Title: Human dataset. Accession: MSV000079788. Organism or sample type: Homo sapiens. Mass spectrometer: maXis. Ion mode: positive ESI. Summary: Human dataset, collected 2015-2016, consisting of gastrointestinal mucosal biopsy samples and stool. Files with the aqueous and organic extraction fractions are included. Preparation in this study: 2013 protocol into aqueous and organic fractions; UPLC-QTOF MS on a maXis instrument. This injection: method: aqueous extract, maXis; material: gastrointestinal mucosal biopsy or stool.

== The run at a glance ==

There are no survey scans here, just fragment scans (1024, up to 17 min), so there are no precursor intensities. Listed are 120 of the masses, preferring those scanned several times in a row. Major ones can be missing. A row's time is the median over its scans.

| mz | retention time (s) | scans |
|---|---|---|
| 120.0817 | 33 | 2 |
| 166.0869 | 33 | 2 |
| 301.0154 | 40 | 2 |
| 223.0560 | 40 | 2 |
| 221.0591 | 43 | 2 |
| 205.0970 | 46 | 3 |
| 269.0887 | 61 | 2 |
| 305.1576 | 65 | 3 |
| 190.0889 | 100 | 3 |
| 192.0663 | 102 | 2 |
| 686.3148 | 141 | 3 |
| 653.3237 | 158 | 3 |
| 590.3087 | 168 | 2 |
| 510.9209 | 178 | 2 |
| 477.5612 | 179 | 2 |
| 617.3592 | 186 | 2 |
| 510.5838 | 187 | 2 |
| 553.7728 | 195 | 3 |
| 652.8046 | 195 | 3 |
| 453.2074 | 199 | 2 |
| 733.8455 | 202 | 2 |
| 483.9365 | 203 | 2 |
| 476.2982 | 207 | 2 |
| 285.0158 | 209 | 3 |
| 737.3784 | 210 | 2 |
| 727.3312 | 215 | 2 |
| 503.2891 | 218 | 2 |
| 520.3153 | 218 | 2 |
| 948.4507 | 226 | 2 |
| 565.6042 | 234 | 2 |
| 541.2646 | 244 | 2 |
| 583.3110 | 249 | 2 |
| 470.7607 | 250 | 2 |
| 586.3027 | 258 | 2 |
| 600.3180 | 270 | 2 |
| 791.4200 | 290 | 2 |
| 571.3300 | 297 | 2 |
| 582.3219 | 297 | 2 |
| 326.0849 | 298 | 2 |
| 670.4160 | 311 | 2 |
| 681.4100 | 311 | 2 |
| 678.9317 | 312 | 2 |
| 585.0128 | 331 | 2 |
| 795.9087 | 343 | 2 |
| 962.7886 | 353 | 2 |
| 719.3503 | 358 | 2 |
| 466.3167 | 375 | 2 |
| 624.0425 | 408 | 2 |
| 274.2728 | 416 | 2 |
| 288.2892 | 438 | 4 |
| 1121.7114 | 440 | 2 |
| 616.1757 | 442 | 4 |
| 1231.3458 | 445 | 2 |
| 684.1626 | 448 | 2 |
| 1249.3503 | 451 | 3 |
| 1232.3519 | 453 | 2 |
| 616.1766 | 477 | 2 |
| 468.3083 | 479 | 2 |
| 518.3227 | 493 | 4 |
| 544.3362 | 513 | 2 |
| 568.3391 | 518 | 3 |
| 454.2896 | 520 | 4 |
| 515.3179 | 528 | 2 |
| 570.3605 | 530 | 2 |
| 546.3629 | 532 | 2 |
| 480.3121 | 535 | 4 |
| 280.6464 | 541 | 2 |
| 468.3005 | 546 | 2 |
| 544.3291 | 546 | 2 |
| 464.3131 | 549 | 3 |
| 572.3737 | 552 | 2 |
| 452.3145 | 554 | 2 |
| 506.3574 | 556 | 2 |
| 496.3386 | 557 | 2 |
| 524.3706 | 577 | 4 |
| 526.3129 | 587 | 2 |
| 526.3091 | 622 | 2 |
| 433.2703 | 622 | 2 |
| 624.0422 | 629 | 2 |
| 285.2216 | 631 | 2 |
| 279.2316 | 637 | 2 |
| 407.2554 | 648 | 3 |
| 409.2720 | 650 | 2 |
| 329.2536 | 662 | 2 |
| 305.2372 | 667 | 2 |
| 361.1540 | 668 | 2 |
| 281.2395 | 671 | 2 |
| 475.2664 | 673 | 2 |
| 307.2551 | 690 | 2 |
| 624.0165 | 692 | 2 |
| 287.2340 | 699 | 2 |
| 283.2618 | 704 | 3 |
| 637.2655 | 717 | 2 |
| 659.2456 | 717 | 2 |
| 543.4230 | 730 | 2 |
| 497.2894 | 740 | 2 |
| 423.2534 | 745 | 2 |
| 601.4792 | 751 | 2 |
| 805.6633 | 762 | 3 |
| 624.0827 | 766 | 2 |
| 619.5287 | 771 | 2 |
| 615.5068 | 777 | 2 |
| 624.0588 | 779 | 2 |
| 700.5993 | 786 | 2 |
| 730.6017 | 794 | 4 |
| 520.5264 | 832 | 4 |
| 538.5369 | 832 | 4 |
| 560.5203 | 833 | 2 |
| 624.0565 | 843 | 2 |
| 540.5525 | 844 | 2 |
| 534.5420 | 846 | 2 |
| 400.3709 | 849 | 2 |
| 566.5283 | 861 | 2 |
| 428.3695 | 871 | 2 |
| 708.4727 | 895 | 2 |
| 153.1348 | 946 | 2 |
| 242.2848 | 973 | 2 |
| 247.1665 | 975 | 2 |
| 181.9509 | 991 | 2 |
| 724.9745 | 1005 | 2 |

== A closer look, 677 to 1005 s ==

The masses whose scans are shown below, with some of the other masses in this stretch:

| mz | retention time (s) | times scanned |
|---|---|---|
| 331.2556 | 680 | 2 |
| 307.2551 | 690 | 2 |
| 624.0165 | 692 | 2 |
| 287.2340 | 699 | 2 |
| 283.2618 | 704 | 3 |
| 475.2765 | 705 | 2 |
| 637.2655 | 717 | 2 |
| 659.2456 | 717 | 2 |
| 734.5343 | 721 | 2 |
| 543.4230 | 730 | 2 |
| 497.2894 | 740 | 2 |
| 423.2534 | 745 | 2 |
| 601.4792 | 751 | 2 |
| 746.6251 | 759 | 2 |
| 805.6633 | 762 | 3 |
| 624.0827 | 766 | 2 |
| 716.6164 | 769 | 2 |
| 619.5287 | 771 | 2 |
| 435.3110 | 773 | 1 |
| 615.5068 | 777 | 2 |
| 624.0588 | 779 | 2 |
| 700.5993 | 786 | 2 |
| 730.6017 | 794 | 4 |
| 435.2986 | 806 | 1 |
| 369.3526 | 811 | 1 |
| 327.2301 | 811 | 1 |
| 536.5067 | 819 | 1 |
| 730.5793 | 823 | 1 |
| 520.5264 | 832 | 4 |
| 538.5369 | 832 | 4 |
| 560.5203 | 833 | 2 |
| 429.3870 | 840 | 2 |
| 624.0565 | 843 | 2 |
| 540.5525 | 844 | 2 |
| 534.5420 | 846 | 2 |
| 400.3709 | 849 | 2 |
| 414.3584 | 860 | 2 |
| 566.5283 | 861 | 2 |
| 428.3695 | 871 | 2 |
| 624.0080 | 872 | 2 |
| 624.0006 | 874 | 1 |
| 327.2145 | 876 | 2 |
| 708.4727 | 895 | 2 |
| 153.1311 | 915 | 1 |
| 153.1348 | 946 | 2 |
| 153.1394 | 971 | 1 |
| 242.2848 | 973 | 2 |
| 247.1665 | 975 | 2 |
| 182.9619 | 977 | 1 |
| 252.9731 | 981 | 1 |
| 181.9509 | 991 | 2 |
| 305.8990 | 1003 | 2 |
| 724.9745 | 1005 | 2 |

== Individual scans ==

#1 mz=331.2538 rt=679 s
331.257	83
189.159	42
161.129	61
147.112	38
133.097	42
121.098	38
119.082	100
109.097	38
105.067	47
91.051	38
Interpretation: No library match. No formula scored well.

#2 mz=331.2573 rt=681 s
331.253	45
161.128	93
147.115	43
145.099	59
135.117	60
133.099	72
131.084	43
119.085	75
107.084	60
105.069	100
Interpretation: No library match. Ranked ion formulas (unconfirmed): C17H35N2O4+ 0.16.

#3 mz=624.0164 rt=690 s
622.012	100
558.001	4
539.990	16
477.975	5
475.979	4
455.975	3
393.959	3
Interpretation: Reads as inorganic or metal-containing ion.

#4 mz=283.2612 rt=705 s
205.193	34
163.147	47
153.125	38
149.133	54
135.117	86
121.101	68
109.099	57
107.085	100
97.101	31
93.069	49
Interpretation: Tentative composition C18H35O2+.

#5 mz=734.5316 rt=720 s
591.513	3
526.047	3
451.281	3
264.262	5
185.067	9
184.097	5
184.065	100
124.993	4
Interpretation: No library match. Ranked ion formulas (unconfirmed): C39H77NO9P+ 0.18.

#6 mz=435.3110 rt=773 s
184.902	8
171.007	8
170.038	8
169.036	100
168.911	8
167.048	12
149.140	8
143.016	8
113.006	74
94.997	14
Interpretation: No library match. No formula scored well. Fragments with one fitting formula: 149.140 C5H17N4O+.

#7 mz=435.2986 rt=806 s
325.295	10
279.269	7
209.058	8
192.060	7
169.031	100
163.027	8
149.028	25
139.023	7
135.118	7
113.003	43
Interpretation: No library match. No formula scored well. Fragments with one fitting formula: 135.118 C10H15+.

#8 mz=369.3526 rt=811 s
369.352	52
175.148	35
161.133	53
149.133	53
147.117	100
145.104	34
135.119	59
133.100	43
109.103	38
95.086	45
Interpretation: Likely formula C27H48O2 ([M+H-2H2O]+, ion C27H45+).
Possible structures for C27H48O2 [M+H-2H2O]+ (probability): 5-beta-cholestan-3-beta,6-beta-diol, CC(C)CCCC(C)C1CCC2C3CC(O)C4CC(O)CCC4(C)C3CCC12C (0.13); CC(C)CCCC(C)C1CCC2C3CCC4CC(O)CC(O)C4(C)C3CCC12C (0.06); 5beta-cholestane-3alpha,7alpha-diol, CC(C)CCCC(C)C1CCC2C3C(O)CC4CC(O)CCC4(C)C3CCC12C (0.05); 5alpha-Hydroxycholesterol, CC(C)CCCC(C)C1CCC2C3CCC4(O)CC(O)CCC4(C)C3CCC12C (0.05); other (0.71)
Fragment ions: m/z 369.352 precursor; m/z 175.148 C13H19+; m/z 161.133 C12H17+; m/z 149.133 C11H17+; m/z 147.117 C11H15+; m/z 95.086 C7H11+

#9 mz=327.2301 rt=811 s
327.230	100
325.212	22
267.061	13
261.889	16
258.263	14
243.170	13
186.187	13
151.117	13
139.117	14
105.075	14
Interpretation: Tentative composition C22H31O2+. A better scan would help confirm this. Some main peaks are unassigned, so the spectrum may be mixed.

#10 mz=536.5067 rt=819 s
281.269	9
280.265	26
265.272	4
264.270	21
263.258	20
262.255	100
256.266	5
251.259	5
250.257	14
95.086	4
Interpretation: Tentative composition C34H66NO3+. A better scan would help confirm this.
Fragment ions: m/z 280.265 C18H34NO+; m/z 264.270 C18H34N+; m/z 262.255 C18H32N+; m/z 256.266 C16H34NO+; m/z 95.086 C7H11+

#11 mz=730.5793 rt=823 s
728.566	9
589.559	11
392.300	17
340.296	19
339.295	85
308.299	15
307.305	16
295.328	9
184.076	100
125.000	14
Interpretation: Tentative composition C41H81NO7P+. A better scan would help confirm this.
Fragment ions: m/z 589.559 C39H73O3+; m/z 184.076 C12H10NO+; m/z 125.000 C2H6O4P+

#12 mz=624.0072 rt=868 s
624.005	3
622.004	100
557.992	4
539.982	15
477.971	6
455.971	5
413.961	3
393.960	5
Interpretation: Reads as inorganic or metal-containing ion.

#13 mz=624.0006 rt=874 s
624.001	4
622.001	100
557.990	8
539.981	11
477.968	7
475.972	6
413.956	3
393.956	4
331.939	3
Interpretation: Reads as inorganic or metal-containing ion.

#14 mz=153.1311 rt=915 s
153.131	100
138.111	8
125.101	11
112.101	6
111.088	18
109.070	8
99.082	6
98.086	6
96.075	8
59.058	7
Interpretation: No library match. No formula scored well. Losses from the precursor: C2H4 to 125.101.

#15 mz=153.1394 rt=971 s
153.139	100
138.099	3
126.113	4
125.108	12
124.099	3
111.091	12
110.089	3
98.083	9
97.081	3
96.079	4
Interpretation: Composition C9H17N2+; not identified further.
Fragment ions: m/z 153.139 precursor; m/z 125.108 C7H13N2+; m/z 111.091 C6H11N2+

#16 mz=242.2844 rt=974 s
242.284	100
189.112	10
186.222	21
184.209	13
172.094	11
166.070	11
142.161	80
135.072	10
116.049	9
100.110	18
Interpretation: Composition C16H36N+; not identified further. Some main peaks are unassigned, so the spectrum may be mixed.

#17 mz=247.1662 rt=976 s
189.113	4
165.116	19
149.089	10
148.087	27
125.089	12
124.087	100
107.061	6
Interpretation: Tentative composition C12H19N6+. Another ion of the same compound would help confirm this.
Fragment ions: m/z 148.087 C8H10N3+; m/z 124.087 C6H10N3+; m/z 107.061 C6H7N2+

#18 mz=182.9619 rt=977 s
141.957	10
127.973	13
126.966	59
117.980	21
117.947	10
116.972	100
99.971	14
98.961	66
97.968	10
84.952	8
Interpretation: Reads as inorganic or metal-containing ion.

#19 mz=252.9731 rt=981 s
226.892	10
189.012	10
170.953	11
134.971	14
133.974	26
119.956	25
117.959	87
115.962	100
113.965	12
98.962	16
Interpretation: Reads as inorganic or metal-containing ion. A better scan would help confirm this.

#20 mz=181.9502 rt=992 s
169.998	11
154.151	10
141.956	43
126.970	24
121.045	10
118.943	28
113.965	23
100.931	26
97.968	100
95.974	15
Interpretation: Reads as inorganic or metal-containing ion.

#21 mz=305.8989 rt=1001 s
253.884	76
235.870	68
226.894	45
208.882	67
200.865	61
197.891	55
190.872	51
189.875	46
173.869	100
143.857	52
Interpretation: Reads as inorganic or metal-containing ion. A better scan would help confirm this.

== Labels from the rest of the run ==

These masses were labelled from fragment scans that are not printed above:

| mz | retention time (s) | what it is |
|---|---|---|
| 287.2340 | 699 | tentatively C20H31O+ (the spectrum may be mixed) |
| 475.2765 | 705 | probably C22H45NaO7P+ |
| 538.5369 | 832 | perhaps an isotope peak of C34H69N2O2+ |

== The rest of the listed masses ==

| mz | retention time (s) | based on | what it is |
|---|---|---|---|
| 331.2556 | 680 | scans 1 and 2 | unknown |
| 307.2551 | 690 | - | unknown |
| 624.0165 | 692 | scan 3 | probably an inorganic or metal-containing ion |
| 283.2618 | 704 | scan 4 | tentatively C18H35O2+ |
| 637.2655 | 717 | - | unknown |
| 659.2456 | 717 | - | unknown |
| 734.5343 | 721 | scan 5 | unknown |
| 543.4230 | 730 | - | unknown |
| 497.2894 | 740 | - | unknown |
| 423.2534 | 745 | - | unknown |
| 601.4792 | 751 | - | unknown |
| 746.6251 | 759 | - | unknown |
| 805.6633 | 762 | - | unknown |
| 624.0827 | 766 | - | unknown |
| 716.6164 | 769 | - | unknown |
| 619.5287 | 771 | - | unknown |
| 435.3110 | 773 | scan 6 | unknown |
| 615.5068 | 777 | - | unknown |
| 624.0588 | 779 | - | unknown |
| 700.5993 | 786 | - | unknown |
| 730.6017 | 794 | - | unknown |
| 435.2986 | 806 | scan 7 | unknown |
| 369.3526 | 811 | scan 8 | probably C27H48O2 [M+H-2H2O]+ |
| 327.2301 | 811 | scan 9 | tentatively C22H31O2+ (the spectrum may be mixed) |
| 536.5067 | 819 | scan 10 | tentatively C34H66NO3+ |
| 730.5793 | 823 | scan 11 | tentatively C41H81NO7P+ |
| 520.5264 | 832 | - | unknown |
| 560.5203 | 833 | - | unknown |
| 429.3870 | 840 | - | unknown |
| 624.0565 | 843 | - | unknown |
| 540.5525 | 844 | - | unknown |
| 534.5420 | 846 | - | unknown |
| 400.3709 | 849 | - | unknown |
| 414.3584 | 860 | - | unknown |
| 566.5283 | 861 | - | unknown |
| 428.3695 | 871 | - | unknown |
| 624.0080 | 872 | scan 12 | probably an inorganic or metal-containing ion |
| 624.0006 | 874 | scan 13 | probably an inorganic or metal-containing ion |
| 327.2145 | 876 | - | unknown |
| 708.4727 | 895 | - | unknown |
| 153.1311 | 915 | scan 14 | unknown |
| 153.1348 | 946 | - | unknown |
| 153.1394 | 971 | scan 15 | C9H17N2+ |
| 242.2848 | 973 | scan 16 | probably C16H36N+ (the spectrum may be mixed) |
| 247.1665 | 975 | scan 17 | tentatively C12H19N6+ |
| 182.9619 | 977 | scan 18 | probably an inorganic or metal-containing ion |
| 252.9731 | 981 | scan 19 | probably an inorganic or metal-containing ion |
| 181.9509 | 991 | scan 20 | probably an inorganic or metal-containing ion |
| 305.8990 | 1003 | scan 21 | probably an inorganic or metal-containing ion |
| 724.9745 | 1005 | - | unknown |